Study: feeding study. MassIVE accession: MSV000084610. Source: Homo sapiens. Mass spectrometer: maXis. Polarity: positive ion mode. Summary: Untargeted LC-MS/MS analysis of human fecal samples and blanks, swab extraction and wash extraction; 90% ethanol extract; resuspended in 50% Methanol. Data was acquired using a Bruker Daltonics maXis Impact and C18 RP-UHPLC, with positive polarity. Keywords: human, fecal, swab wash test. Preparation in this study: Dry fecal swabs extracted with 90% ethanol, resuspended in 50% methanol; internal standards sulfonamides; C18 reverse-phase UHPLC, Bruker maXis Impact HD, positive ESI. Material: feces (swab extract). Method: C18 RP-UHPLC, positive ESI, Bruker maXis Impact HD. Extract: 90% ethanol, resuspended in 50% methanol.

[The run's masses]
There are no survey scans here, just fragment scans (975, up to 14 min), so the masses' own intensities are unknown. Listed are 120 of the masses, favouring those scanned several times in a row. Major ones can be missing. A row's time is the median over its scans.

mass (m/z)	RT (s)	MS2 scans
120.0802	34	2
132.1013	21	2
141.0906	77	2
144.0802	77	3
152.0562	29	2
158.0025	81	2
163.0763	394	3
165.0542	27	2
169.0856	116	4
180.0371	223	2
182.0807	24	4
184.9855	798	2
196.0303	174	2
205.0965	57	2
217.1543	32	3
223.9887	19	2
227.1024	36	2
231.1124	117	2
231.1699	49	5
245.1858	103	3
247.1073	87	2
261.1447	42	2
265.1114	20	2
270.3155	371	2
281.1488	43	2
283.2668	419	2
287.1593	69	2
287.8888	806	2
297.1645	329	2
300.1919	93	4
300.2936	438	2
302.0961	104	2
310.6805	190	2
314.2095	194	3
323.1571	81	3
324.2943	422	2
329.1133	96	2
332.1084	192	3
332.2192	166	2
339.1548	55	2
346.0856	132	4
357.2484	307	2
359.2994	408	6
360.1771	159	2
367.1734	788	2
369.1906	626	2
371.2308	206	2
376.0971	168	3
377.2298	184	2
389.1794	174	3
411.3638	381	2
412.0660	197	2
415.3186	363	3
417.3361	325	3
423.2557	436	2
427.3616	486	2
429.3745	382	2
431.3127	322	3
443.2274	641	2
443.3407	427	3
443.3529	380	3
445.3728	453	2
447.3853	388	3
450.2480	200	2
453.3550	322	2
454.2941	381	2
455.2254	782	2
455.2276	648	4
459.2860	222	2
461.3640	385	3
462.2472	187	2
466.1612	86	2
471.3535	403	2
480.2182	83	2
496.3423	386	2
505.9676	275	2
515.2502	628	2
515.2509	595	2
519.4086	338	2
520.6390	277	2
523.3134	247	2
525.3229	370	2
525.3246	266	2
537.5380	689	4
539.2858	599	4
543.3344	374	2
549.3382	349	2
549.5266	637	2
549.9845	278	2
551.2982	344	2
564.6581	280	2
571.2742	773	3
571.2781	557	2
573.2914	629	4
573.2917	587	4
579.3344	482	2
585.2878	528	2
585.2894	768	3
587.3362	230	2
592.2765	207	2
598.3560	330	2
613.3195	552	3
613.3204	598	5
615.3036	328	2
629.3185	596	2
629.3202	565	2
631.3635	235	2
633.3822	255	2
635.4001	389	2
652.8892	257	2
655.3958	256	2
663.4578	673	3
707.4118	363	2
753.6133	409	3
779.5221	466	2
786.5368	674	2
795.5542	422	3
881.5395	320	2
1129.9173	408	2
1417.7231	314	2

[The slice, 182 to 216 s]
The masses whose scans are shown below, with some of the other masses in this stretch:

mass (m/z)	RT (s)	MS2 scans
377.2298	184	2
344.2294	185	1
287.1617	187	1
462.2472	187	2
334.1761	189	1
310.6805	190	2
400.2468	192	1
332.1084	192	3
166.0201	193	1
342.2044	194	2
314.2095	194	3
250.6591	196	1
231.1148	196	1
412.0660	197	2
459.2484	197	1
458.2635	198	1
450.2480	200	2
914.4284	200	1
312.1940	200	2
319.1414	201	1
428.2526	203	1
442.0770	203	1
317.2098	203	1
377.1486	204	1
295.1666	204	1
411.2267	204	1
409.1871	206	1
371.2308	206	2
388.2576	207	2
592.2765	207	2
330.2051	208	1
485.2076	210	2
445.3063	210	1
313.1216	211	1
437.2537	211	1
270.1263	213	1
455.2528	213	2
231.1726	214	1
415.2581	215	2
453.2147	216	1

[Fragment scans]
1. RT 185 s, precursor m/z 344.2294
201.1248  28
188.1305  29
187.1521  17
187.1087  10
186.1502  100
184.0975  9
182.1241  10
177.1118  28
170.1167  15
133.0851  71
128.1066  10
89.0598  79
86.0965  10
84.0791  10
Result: The ion is C14H34NO8+. Estimated probability 0.92. Likely class: Organooxygen compounds. This scan alone may not settle the call.
Fragment ions: 89.0598: C4H9O2+; 133.0851: C6H13O3+; 170.1167: C9H16NO2+; 177.1118: C8H17O4+; 184.0975: C9H14NO3+; 186.1502: C10H20NO2+

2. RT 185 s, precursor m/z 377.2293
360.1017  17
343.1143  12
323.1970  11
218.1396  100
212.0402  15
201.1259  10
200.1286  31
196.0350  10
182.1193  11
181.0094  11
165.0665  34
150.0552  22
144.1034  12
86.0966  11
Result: Ion formula probably C17H33N2O7+. This scan alone may not settle the call. Estimated probability 0.55.
Fragment ions: 86.0966: C5H12N+; 150.0552: C8H8NO2+; 165.0665: C8H9N2O2+; 181.0094: C3H5N2O7+; 200.1286: C10H18NO3+; 201.1259: C14H17O+; 218.1396: C10H20NO4+; 323.1970: C17H27N2O4+ (loss of 3 H2O)

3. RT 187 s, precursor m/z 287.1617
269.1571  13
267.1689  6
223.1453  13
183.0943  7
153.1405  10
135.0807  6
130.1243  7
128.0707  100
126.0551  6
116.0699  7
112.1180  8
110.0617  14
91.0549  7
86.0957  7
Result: Ion formula probably C13H23N2O5+. This scan alone may not settle the call. Estimated probability 0.70.
Fragment ions: 86.0957: C5H12N+; 91.0549: C7H7+; 116.0699: C5H10NO2+; 126.0551: C6H8NO2+; 128.0707: C6H10NO2+; 135.0807: C9H11O+; 223.1453: C12H19N2O2+ (loss of CH2O2 + H2O)

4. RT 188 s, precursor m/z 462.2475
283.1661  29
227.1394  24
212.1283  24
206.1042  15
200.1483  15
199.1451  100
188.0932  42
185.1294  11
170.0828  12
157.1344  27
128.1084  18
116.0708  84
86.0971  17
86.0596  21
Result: C20H36N3O9+; most likely C20H35N3O9 as [M+H]+. No structure assigned. Estimated probability 0.95. Likely class: Carboxylic acids and derivatives.
Fragment ions: 86.0596: C4H8NO+; 86.0971: C5H12N+; 116.0708: C5H10NO2+; 157.1344: C8H17N2O+; 185.1294: C9H17N2O2+; 212.1283: C11H18NO3+

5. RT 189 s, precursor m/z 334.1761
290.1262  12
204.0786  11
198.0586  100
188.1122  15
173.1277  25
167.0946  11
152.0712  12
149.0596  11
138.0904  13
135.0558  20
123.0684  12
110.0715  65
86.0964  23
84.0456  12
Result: Fragments with one fitting formula: 86.0964 C5H12N+, 84.0456 C4H6NO+. No formula scored well. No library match.

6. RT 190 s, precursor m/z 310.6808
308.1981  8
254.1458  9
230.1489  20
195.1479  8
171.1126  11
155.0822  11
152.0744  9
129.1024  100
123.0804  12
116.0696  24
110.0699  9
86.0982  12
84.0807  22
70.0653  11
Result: Fragments with one fitting formula: 84.0807 C5H10N+, 70.0653 C4H8N+. No formula scored well. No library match.

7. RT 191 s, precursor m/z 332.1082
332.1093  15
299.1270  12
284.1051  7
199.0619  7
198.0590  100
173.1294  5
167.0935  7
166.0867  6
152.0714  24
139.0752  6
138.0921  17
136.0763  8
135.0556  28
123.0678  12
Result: C16H18N3O3S+; most likely C16H17N3O3S as [M+H]+. No structure assigned. Estimated probability 0.97. Likely class: Benzimidazoles.
Ranked candidates for C16H17N3O3S [M+H]+: 0.15 COc1c(CO)cnc(CSc2nc3ccc(O)cc3[nH]2)c1C (in silico); 0.08 COc1c(C)cnc(CSc2nc3ccc(O)cc3[nH]2)c1OC; 0.77 other
Fragment ions: 135.0556: C7H7N2O+; 136.0763: C8H10NO+; 138.0921: C8H12NO+; 139.0752: C8H11O2+; 152.0714: C8H10NO2+; 166.0867: C9H12NO2+; 198.0590: C9H12NO2S+

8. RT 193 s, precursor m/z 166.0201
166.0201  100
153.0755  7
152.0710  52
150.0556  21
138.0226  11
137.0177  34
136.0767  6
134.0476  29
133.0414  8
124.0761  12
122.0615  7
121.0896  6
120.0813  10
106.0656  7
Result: No formula scored well. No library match.

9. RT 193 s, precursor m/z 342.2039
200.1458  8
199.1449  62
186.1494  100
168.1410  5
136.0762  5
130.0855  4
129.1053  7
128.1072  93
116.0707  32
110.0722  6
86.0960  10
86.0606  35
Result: Fragments with one fitting formula: 116.0707 C5H10NO2+, 86.0960 C5H12N+, 86.0606 C4H8NO+. No formula scored well. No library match.

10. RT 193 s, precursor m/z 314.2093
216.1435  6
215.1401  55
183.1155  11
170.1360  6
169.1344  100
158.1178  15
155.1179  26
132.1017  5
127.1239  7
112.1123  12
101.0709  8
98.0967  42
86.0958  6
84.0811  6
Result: Fragments with one fitting formula: 127.1239 C7H15N2+, 112.1123 C7H14N+, 101.0709 C4H9N2O+, 98.0967 C6H12N+, 86.0958 C5H12N+, 84.0811 C5H10N+. No formula scored well. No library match.

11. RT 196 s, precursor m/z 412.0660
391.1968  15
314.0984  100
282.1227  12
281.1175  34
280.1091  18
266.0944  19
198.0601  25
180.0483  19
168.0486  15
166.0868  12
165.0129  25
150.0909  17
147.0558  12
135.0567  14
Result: C16H18N3O6S2+; most likely C16H17N3O6S2 as [M+H]+. No structure assigned.

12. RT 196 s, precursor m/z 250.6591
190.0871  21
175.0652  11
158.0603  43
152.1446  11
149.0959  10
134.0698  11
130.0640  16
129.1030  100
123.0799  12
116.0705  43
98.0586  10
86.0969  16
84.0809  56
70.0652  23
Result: No formula scored well. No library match.

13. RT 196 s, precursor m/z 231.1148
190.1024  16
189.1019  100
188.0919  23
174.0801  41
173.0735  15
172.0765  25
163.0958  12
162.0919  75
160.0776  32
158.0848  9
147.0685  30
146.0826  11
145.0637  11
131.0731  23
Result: Formula candidates: C13H15N2O2+ 0.12. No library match.

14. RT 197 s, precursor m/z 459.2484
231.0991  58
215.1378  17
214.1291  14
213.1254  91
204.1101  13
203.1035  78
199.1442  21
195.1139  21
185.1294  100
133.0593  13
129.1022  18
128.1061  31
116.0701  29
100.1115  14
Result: C20H35N4O8+; most likely C20H34N4O8 as [M+H]+. No structure assigned. This scan alone may not settle the call. Estimated probability 0.74.
Fragment ions: 100.1115: C6H14N+; 116.0701: C5H10NO2+; 128.1061: C7H14NO+; 129.1022: C6H13N2O+; 133.0593: C4H9N2O3+; 185.1294: C9H17N2O2+; 199.1442: C10H19N2O2+; 213.1254: C15H17O+; 215.1378: C10H19N2O3+

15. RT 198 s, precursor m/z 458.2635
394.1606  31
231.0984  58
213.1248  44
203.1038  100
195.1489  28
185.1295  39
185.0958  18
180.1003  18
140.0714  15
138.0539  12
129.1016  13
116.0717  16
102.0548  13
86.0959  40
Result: Ion formula probably C25H36N3O5+. This scan alone may not settle the call. Estimated probability 0.68.
Fragment ions: 86.0959: C5H12N+; 102.0548: C4H8NO2+; 116.0717: C5H10NO2+; 129.1016: C6H13N2O+; 138.0539: C7H8NO2+; 140.0714: C7H10NO2+; 180.1003: C10H14NO2+; 185.0958: C13H13O+; 185.1295: C9H17N2O2+; 195.1489: C11H19N2O+

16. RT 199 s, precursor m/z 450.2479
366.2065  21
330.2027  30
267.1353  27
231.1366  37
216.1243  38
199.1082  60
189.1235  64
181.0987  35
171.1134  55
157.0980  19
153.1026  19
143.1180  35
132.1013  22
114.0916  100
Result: No formula scored well. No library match.

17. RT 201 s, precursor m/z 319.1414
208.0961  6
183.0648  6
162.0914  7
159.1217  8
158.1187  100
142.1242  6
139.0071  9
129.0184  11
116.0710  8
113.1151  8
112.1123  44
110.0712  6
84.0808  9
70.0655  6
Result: Ion formula probably C15H19N4O4+. The call may need more than this one scan.

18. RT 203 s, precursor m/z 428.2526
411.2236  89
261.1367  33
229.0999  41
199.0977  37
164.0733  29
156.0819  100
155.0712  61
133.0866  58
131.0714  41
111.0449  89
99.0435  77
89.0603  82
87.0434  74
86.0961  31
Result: Mass differences fit NH3 to 411.2236. Fragments with one fitting formula: 89.0603 C4H9O2+, 87.0434 C4H7O2+, 86.0961 C5H12N+. No formula scored well. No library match.

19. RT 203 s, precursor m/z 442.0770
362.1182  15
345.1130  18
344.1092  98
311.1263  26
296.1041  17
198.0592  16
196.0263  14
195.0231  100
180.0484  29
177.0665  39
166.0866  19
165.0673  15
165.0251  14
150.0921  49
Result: C17H20N3O7S2+; most likely C17H19N3O7S2 as [M+H]+. No structure assigned. Estimated probability 0.95.
Ranked candidates for C17H19N3O7S2 [M+H]+: 0.11 COc1ccc2nc(S(=O)Cc3ncc(COS(=O)(=O)O)c(OC)c3C)[nH]c2c1 (in silico); 0.89 other
Fragment ions: 150.0921: C9H12NO+; 166.0866: C9H12NO2+; 362.1182: C17H20N3O4S+ (loss of SO3)

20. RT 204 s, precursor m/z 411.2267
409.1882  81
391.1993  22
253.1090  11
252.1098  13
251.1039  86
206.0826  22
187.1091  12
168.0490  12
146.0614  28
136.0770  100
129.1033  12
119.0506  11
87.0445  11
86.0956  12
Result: Fragments with one fitting formula: 129.1033 C6H13N2O+, 87.0445 C4H7O2+, 86.0956 C5H12N+. No formula scored well. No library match.

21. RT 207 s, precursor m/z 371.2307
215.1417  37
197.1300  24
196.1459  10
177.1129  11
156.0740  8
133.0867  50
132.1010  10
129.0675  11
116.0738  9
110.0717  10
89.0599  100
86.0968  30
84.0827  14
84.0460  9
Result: Fragments with one fitting formula: 89.0599 C4H9O2+, 86.0968 C5H12N+. No formula scored well. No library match.

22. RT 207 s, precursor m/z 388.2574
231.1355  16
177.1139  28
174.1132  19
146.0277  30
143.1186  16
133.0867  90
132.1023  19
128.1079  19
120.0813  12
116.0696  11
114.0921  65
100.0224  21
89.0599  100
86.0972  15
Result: Ion formula probably C16H38NO9+. This scan alone may not settle the call. Estimated probability 0.73.
Fragment ions: 89.0599: C4H9O2+; 133.0867: C6H13O3+; 174.1132: C8H16NO3+

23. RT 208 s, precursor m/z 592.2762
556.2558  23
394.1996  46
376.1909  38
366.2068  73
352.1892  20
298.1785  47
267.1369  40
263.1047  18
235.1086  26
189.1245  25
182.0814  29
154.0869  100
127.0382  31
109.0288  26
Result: Mass differences fit 2 H2O to 556.2558. No formula scored well. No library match.

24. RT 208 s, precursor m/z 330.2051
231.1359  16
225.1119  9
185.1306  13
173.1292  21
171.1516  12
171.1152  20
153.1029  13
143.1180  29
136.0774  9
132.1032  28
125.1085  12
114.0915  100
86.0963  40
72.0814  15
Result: Fragments with one fitting formula: 132.1032 C6H14NO2+, 125.1085 C7H13N2+, 86.0963 C5H12N+, 72.0814 C4H10N+. No formula scored well. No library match.

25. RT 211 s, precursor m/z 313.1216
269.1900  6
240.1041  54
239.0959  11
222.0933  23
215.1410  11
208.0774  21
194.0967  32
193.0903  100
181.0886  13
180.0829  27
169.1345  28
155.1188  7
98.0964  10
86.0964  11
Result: Fragments with one fitting formula: 98.0964 C6H12N+, 86.0964 C5H12N+. Formula candidates: C14H21N2O4S+ 0.15. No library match.

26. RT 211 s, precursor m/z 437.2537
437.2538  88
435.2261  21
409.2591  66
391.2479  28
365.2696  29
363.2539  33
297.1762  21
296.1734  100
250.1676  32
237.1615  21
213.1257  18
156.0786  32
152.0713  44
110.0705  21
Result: Mass differences fit CO to 409.2591, CH2O2 to 391.2479, C2H2O3 to 363.2539. Formula candidates: C25H33N4O3+ 0.32. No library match.

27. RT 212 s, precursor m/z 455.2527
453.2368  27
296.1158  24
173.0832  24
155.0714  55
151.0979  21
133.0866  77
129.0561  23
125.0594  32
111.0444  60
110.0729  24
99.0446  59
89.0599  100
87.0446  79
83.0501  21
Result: Fragments with one fitting formula: 89.0599 C4H9O2+, 87.0446 C4H7O2+. No formula scored well. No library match.

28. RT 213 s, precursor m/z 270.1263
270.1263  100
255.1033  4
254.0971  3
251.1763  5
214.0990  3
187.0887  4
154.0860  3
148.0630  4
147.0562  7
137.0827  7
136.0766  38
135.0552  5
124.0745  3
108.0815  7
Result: Fragments with one fitting formula: 108.0815 C7H10N+. Formula candidates: C12H20N3O2S+ 0.23. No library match.

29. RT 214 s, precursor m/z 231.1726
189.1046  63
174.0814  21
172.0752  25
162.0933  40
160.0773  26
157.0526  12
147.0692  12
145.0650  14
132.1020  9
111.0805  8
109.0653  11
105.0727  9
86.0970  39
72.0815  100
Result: Ion formula probably C11H23N2O3+. This scan alone may not settle the call. Some main peaks are unassigned, so the spectrum may be mixed.

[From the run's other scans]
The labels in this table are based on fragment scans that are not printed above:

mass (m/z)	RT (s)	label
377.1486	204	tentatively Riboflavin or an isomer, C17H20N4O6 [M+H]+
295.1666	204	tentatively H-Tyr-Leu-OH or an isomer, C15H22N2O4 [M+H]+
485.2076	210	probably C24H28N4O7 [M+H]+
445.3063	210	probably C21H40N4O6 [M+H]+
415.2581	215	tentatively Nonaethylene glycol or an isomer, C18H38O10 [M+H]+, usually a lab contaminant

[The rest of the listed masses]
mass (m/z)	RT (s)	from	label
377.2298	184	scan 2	tentatively C17H33N2O7+
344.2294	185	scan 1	probably C14H34NO8+
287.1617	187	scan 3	tentatively C13H23N2O5+
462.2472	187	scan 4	probably C20H35N3O9 [M+H]+
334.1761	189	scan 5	no label
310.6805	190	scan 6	no label
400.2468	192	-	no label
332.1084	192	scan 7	probably C16H17N3O3S [M+H]+
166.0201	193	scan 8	no label
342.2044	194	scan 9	no label
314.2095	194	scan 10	no label
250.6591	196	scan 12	no label
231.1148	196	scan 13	no label
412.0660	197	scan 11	probably C16H17N3O6S2 [M+H]+
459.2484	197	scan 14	probably C20H34N4O8 [M+H]+
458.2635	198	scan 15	tentatively C25H36N3O5+
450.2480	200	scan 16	no label
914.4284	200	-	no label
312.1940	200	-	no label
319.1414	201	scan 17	tentatively C15H19N4O4+
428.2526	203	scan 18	no label
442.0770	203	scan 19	probably C17H19N3O7S2 [M+H]+
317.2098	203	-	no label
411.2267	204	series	probably a PEG-type polymer or detergent, one of a series 44.026 Da apart in neutral mass
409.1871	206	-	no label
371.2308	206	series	probably a PEG-type polymer or detergent, one of a series 44.026 Da apart in neutral mass
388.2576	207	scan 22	tentatively C16H38NO9+
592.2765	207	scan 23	no label
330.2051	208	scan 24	no label
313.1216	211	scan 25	no label
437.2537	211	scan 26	no label
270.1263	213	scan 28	no label
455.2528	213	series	probably a PEG-type polymer or detergent, one of a series 44.026 Da apart in neutral mass
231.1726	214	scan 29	tentatively C11H23N2O3+ (the spectrum may be mixed)
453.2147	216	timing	probably [M+K]+ of the molecule that gives 415.2581 (tentatively Nonaethylene glycol or an isomer), usually a lab contaminant

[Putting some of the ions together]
- At 215 s, 2 masses probably come from one molecule, tentatively Nonaethylene glycol or an isomer (C18H38O10), usually a lab contaminant: 415.2581 [M+H]+ and 453.2147 [M+K]+.